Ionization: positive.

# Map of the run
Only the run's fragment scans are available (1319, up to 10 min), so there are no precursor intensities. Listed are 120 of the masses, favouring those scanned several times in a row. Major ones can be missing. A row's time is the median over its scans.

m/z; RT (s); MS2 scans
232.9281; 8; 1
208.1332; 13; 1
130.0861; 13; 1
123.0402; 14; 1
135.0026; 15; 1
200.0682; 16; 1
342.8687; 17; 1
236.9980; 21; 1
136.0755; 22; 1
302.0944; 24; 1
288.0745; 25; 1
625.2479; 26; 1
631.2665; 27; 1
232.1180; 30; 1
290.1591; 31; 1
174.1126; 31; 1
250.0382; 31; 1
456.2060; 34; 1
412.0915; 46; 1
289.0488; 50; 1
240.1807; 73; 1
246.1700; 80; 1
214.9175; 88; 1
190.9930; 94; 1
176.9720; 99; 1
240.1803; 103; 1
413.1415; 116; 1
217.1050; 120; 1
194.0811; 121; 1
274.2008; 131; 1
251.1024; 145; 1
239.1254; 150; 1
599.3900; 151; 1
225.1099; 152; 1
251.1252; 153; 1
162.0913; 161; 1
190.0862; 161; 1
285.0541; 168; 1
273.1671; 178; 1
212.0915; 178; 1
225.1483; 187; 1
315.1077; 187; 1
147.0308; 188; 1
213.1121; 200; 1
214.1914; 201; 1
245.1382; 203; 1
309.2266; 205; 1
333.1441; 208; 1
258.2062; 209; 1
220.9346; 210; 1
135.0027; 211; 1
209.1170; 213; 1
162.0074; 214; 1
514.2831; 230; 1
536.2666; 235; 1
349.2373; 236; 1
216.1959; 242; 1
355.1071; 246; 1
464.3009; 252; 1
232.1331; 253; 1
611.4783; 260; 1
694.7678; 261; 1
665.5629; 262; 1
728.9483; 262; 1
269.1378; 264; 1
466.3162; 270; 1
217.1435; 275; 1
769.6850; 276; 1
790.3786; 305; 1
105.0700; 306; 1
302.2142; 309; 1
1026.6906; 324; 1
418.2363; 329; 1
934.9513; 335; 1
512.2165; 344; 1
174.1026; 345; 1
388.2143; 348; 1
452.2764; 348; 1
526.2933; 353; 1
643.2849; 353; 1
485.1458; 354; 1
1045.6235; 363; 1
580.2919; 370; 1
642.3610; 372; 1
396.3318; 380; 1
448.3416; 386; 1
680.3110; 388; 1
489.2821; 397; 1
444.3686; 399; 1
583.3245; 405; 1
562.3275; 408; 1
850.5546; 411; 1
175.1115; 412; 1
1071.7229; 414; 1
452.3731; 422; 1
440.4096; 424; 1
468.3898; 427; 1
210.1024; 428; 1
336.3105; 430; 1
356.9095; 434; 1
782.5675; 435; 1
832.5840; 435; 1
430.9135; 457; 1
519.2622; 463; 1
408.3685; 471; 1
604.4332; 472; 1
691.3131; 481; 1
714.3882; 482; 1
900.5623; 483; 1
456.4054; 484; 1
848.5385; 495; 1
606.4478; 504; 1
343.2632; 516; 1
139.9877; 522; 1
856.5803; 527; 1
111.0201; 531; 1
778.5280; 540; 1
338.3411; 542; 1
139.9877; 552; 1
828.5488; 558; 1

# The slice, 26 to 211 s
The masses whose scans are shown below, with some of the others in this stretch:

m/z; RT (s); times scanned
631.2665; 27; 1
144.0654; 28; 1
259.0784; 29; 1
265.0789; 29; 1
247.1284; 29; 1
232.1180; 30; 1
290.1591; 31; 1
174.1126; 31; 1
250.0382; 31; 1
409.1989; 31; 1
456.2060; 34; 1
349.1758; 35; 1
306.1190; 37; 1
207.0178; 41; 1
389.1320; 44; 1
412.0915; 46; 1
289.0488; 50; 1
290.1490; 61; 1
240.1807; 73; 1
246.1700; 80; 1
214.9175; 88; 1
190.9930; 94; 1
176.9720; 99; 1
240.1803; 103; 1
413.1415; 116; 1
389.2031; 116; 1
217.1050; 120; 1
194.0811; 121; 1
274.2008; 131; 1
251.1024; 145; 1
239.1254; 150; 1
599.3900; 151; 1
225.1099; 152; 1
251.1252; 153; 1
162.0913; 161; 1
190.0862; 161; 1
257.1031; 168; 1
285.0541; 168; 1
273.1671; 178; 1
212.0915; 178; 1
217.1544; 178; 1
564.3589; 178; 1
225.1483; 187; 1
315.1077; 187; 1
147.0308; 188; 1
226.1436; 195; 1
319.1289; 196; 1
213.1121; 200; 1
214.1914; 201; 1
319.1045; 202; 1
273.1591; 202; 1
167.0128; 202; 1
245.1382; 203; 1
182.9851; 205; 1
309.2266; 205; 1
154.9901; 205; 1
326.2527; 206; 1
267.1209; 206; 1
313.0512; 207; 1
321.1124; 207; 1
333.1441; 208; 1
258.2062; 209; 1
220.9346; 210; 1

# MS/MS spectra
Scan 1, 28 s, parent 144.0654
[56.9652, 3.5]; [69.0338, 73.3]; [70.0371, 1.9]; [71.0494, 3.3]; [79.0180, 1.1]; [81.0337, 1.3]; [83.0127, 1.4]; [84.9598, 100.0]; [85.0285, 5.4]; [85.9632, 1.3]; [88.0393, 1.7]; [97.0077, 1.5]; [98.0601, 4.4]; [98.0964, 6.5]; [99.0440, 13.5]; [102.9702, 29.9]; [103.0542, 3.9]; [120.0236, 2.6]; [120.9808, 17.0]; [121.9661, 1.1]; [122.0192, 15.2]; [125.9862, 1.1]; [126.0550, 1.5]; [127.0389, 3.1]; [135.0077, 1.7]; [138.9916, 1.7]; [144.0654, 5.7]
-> The ion is C6H10NO3+. Some main peaks are unassigned, so the spectrum may be mixed.

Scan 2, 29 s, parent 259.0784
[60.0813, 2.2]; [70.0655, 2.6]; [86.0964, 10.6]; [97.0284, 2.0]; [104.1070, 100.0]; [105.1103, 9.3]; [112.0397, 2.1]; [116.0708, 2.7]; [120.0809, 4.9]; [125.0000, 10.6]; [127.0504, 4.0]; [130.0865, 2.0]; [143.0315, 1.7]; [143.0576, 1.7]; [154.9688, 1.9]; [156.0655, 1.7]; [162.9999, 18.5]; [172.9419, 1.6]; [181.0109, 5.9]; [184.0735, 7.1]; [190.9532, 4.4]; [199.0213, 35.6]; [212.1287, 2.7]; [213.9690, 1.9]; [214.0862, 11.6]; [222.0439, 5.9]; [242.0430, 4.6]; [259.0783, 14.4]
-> No confident formula. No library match.

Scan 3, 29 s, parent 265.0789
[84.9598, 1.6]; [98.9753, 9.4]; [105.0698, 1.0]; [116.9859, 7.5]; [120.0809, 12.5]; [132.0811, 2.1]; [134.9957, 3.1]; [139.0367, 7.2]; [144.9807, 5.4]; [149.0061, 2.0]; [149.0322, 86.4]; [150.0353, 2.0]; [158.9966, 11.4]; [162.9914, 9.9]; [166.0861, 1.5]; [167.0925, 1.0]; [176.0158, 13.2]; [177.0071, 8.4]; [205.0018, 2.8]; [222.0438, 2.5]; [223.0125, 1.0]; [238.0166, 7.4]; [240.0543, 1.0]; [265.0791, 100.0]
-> Likely Thymidine, Cc1cn(C2CC(O)C(CO)O2)c(=O)[nH]c1=O (C10H14N2O5, [M+Na]+). Likely class: Pyrimidine nucleosides.
Peak formulas, by exact mass: m/z 265.0791 precursor | m/z 149.0322 C5H6N2NaO2+ | m/z 139.0367 C5H8NaO3+ | m/z 120.0809 C8H10N+
Ranked candidates for C10H14N2O5 [M+Na]+: Thymidine, Cc1cn(C2CC(O)C(CO)O2)c(=O)[nH]c1=O (0.82) | other (0.18)

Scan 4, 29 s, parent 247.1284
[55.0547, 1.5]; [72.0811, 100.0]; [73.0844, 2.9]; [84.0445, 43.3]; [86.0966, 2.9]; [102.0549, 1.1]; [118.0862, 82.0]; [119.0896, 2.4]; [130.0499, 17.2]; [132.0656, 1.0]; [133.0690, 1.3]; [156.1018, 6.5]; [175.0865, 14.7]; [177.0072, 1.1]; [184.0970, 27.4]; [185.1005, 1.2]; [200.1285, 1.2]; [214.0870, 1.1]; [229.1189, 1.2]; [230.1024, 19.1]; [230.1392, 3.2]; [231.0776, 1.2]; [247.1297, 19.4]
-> Likely gamma-glutamylvaline, CC(C)C(NC(=O)CCC(N)C(=O)O)C(=O)O (C10H18N2O5, [M+H]+). Likely class: Carboxylic acids and derivatives.
Peak formulas, by exact mass: m/z 247.1297 precursor | m/z 230.1024 C10H16NO5+ (NH3 lost) | m/z 184.0970 C9H14NO3+ (CH5NO2 lost) | m/z 175.0865 C10H11N2O+ | m/z 156.1018 C8H14NO2+ (C2H5NO3 lost) | m/z 130.0499 C5H8NO3+ (*C(=O)CCC(N)C(=O)O) | m/z 118.0862 C5H12NO2+ (*NC(C(=O)O)C(C)C) | m/z 84.0445 C4H6NO+ | m/z 72.0811 C4H10N+ valine immonium
Ranked candidates for C10H18N2O5 [M+H]+: gamma-glutamylvaline, CC(C)C(NC(=O)CCC(N)C(=O)O)C(=O)O (0.70) | 2-amino-5-[[(1S)-1-carboxybutyl]amino]-5-oxopentanoic acid, CCCC(NC(=O)CCC(N)C(=O)O)C(=O)O (0.04) | other (0.26)

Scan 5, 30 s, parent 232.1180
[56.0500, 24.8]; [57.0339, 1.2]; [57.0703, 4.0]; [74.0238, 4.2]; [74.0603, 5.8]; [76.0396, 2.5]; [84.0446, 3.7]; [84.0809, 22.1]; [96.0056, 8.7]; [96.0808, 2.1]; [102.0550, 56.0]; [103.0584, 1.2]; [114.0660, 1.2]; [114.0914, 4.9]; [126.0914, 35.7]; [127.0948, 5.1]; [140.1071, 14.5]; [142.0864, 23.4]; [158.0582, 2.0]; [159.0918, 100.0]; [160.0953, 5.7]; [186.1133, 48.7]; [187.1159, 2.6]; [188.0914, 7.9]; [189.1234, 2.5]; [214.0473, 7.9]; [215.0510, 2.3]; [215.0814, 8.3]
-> Likely formula C10H17NO5 ([M+H]+, ion C10H18NO5+). Likely class: Carboxylic acids and derivatives.
Peak formulas, by exact mass: m/z 188.0914 C8H14NO4+ (C2H4O lost) | m/z 186.1133 C9H16NO3+ (CH2O2 lost) | m/z 142.0864 C7H12NO2+ (C3H6O3 lost) | m/z 140.1071 C8H14NO+ (C2H4O4 lost) | m/z 126.0914 C7H12NO+ | m/z 114.0914 C6H12NO+ | m/z 102.0550 C4H8NO2+ | m/z 84.0809 C5H10N+ | m/z 74.0603 C3H8NO+ | m/z 74.0238 C2H4NO2+ | m/z 56.0500 C3H6N+

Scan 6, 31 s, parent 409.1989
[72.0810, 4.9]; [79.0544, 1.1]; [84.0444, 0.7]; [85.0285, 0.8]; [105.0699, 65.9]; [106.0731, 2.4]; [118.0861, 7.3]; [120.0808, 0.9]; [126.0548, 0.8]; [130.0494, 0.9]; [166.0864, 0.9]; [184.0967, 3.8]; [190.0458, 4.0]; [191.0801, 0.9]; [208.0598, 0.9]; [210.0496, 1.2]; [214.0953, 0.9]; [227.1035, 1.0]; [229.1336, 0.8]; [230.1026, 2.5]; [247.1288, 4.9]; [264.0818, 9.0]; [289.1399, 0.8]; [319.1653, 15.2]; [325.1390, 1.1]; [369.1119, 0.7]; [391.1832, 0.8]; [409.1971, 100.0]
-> Small ions: 118.0861 C5H12NO2+, 105.0699 C8H9+, 72.0810 C4H10N+. No confident formula. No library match.

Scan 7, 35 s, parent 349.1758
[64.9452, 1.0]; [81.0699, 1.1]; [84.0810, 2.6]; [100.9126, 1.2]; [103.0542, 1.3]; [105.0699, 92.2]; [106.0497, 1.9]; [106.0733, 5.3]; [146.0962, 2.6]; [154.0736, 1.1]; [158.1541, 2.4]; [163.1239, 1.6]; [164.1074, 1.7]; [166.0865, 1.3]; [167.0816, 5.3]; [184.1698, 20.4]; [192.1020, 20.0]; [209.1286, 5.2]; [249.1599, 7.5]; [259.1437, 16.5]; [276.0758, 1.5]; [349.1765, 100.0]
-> Best ion formula, uncertain: C18H25N2O5+. This ion alone may not settle the call.
Peak formulas, by exact mass: m/z 349.1765 precursor | m/z 259.1437 C15H19N2O2+ (C3H6O3 lost) | m/z 249.1599 C14H21N2O2+ | m/z 209.1286 C11H17N2O2+ | m/z 192.1020 C11H14NO2+ | m/z 167.0816 C8H11N2O2+ | m/z 105.0699 C8H9+

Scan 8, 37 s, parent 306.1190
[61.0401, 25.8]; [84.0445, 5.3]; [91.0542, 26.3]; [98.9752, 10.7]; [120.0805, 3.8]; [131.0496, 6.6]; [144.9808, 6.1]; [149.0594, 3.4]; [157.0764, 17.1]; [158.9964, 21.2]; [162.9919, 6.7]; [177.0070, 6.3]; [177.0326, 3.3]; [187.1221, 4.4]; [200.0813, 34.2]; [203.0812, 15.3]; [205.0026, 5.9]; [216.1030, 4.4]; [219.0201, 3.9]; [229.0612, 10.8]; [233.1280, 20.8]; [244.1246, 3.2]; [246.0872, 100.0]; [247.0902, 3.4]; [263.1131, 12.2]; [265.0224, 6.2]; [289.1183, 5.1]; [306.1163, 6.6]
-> Precursor loses HNCO to 263.1131. Small ions: 91.0542 C7H7+, 84.0445 C4H6NO+. Possible markers: 91.0542 (benzyl or tropylium). No confident formula. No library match.

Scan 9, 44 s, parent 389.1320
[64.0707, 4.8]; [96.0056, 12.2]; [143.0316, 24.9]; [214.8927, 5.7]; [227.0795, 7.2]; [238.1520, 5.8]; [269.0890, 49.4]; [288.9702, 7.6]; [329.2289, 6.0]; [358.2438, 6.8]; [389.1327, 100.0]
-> Best ion formula, uncertain: C17H22N2NaO7+.
Peak formulas, by exact mass: m/z 389.1327 precursor | m/z 269.0890 C13H14N2NaO3+ | m/z 227.0795 C11H12N2NaO2+ | m/z 143.0316 C4H8NaO4+ | m/z 96.0056 C2H3NNaO2+
Ranked candidates for C17H22N2O7 [M+Na]+: C=CC(=O)Nc1ccc(C(=O)C(NC(C)=O)C(O)C(O)C(O)CO)cc1 (0.11) | 1-beta-D-Glucopyranosyl-L-tryptophan, NC(Cc1cn(C2OC(CO)C(O)C(O)C2O)c2ccccc12)C(=O)O (0.04) | other (0.85)

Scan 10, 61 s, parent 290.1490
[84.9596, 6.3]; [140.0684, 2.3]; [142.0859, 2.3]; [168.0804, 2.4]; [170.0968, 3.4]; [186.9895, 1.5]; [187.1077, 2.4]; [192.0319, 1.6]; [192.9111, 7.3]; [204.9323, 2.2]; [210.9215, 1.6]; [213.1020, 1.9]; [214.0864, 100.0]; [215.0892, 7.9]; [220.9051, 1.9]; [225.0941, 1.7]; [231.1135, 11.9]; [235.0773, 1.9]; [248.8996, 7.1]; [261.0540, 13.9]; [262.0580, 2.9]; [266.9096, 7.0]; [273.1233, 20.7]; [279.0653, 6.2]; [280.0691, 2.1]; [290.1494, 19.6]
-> Precursor loses NH3 to 273.1233. Ranked ion formulas (unconfirmed): C15H20N3O3+ 0.76. The first would be C15H19N3O3 as [M+H]+. If C15H20N3O3+: peaks explained: 273.1233 C15H17N2O3+, 231.1135 C13H15N2O2+, 214.0864 C13H12NO2+. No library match.

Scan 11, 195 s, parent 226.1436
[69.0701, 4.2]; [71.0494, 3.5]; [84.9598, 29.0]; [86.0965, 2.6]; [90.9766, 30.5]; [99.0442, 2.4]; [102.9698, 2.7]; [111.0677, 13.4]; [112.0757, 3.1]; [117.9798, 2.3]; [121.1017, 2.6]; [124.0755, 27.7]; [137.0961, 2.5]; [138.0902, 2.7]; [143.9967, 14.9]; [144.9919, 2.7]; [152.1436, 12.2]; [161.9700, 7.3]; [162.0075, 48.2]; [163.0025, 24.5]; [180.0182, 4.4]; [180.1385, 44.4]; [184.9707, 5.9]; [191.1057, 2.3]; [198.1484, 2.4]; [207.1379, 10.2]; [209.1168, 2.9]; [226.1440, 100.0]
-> Best ion formula, uncertain: C12H20NO3+. A better scan would help confirm this.

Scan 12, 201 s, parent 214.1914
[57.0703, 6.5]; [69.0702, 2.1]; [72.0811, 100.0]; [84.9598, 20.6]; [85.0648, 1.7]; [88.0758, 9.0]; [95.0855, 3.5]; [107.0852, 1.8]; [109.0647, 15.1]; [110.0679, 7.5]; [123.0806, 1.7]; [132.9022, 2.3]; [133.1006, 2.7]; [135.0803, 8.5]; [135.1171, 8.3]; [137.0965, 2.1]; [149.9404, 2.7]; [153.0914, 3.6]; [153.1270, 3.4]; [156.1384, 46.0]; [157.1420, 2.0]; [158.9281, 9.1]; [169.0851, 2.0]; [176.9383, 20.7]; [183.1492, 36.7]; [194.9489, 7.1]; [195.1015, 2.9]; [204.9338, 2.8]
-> Precursor loses CH5N to 183.1492. Small ions: 156.1384 C9H18NO+, 88.0758 C4H10NO+, 72.0811 C4H10N+, 57.0703 C4H9+. Ranked ion formulas (unconfirmed): C11H24N3O+ 0.43. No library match.

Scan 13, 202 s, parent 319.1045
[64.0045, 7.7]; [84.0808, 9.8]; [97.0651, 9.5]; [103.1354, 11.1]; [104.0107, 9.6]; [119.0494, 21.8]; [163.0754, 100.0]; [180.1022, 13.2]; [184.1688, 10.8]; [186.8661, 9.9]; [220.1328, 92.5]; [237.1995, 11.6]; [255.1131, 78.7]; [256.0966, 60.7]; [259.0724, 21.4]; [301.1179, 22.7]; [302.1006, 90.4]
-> Small ions: 97.0651 C6H9O+, 84.0808 C5H10N+. No confident formula. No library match.

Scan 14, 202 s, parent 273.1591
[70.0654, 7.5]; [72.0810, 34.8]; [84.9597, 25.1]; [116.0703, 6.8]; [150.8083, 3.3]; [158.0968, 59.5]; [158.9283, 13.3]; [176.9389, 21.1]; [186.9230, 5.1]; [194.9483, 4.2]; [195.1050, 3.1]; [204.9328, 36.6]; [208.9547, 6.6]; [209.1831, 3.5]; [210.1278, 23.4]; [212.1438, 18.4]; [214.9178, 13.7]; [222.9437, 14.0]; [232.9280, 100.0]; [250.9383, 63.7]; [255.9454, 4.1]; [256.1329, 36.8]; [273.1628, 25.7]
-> Best ion formula, uncertain: C16H21N2O2+. Some main peaks are unassigned, so the spectrum may be mixed.

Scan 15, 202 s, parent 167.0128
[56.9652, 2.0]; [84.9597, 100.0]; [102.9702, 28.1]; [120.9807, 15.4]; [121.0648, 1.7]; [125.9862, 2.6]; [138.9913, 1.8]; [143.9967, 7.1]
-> Reads as inorganic or metal-containing ion.

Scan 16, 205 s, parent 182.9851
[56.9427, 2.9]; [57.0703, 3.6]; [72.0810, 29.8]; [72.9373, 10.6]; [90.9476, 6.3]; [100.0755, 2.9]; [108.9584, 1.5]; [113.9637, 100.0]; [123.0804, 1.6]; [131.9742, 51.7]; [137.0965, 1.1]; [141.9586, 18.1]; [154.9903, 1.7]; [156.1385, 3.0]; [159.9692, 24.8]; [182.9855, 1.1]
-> Probably not a sample metabolite as such: iron adduct ion, FeC5H7N2O2+.

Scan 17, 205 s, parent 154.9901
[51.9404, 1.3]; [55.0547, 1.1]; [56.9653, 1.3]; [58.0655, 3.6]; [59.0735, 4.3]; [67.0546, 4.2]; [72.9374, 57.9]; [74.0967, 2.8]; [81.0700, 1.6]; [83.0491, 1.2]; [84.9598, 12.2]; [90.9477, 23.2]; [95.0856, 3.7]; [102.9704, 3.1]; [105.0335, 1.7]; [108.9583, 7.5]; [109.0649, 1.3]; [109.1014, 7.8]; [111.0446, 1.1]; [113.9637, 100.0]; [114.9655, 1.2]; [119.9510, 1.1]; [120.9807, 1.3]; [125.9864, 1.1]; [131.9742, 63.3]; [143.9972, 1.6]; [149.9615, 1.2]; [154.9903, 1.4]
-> Reads as inorganic or metal-containing ion.

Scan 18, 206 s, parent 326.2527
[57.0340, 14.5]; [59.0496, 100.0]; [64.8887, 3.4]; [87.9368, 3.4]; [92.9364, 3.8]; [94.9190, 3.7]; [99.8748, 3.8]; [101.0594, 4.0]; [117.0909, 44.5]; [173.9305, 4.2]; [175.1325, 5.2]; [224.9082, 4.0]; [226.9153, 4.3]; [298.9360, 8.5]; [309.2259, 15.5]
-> Tentatively PPG (5), CC(O)COC(C)COC(C)COC(C)COC(C)CO (C15H32O6, [M+NH4]+).
Peak formulas, by exact mass: m/z 309.2259 C15H33O6+ (NH3 lost) | m/z 175.1325 C9H19O3+ | m/z 117.0909 C6H13O2+ | m/z 59.0496 C3H7O+ | m/z 57.0340 C3H5O+
Ranked candidates for C15H32O6 [M+NH4]+: PPG (5), CC(O)COC(C)COC(C)COC(C)COC(C)CO (0.69) | OCCCOCCCOCCCOCCCOCCCO (0.09) | CC(O)COCC(C)OC(C)COCC(C)OC(C)CO (0.03) | other (0.19)

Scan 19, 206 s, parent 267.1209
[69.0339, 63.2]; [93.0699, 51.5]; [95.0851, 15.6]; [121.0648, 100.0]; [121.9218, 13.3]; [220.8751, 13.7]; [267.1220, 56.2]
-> Likely formula C12H20O5 ([M+Na]+, ion C12H20NaO5+). This ion alone may not settle the call.
Peak formulas, by exact mass: m/z 267.1220 precursor | m/z 121.0648 C8H9O+ | m/z 95.0851 C7H11+ | m/z 93.0699 C7H9+ | m/z 69.0339 C4H5O+

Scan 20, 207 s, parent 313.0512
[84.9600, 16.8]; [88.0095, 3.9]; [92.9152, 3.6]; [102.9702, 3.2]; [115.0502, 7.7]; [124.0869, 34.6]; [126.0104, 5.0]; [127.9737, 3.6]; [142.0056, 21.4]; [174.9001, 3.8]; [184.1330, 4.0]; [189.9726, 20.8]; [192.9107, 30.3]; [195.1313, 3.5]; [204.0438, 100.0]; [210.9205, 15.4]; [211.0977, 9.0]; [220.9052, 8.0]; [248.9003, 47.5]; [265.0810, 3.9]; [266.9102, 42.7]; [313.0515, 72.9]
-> Best ion formula, uncertain: C12H14ClN4O2S+.

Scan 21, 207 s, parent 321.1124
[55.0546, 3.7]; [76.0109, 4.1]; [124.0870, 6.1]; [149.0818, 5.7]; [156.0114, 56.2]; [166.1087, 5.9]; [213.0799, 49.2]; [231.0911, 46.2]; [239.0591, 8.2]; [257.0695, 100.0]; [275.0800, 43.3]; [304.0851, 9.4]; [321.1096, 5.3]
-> Best ion formula, uncertain: C13H17N6O2S+. A better scan would help confirm this.

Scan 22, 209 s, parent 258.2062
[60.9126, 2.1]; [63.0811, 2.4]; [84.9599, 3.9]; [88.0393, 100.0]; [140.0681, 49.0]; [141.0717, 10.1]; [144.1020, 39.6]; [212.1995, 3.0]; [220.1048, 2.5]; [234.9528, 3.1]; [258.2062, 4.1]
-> Small ions: 144.1020 C7H14NO2+, 88.0393 C3H6NO2+. No confident formula. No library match.

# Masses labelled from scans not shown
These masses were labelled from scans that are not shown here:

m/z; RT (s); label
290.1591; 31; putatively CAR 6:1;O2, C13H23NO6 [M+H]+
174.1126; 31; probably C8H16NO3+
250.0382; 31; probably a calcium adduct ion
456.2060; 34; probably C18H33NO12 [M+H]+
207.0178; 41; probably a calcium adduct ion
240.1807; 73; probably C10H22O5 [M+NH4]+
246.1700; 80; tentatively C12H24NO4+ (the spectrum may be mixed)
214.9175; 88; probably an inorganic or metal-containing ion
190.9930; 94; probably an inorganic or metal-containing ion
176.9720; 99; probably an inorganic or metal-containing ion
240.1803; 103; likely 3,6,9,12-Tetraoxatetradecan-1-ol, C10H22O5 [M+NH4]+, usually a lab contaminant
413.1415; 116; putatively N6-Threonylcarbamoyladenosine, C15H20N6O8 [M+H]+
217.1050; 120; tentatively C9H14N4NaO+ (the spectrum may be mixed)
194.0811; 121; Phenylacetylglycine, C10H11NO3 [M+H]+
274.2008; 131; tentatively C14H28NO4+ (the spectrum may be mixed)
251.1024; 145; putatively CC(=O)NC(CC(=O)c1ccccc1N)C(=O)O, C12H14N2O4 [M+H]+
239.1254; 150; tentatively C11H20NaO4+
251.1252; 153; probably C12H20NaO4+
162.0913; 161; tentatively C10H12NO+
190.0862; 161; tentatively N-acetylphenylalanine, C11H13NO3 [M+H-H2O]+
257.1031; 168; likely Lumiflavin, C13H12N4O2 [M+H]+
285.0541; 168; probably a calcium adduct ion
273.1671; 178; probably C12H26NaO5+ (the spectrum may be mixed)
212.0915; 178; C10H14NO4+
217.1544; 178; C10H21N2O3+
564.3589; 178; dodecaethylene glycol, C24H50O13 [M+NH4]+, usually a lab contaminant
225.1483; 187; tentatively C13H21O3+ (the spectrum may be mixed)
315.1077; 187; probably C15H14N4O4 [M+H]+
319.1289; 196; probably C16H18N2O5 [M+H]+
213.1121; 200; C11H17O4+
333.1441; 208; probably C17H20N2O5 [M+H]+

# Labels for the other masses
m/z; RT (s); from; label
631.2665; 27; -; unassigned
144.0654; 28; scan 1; probably C6H10NO3+ (the spectrum may be mixed)
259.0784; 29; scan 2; unassigned
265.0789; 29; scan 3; likely Thymidine, C10H14N2O5 [M+Na]+
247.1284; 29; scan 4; likely gamma-glutamylvaline, C10H18N2O5 [M+H]+
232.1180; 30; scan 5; probably C10H17NO5 [M+H]+
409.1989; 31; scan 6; unassigned
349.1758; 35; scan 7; tentatively C18H25N2O5+
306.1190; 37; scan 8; unassigned
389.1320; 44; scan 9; tentatively C17H22N2NaO7+
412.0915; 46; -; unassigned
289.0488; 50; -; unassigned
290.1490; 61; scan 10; unassigned
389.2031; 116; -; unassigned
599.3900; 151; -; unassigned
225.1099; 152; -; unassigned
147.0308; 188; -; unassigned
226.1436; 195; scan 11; tentatively C12H20NO3+
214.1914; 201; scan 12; unassigned
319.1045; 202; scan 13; unassigned
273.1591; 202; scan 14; tentatively C16H21N2O2+ (the spectrum may be mixed)
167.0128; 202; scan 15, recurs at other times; probably an inorganic or metal-containing ion (perhaps background, or a peak's tail)
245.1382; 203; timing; probably [M+H]+ of the molecule that gives 267.1209 (C12H20O5)
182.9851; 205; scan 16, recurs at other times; probably an iron adduct ion (perhaps background, or a peak's tail)
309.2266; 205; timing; probably [M+H]+ of the molecule that gives 326.2527 (tentatively PPG (5)), usually a lab contaminant
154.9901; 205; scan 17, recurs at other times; probably an inorganic or metal-containing ion (perhaps background, or a peak's tail)
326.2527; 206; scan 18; tentatively PPG (5), C15H32O6 [M+NH4]+, usually a lab contaminant
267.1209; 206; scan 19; probably C12H20O5 [M+Na]+
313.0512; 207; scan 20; tentatively C12H14ClN4O2S+
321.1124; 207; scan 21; tentatively C13H17N6O2S+
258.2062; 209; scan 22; unassigned
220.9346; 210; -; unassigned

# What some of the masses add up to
- At 206 s, 2 masses probably come from one molecule, tentatively PPG (5) (C15H32O6), usually a lab contaminant: 326.2527 [M+NH4]+ and 309.2266 [M+H]+.
- At 206 s, 2 masses probably come from one molecule, C12H20O5: 267.1209 [M+Na]+ and 245.1382 [M+H]+.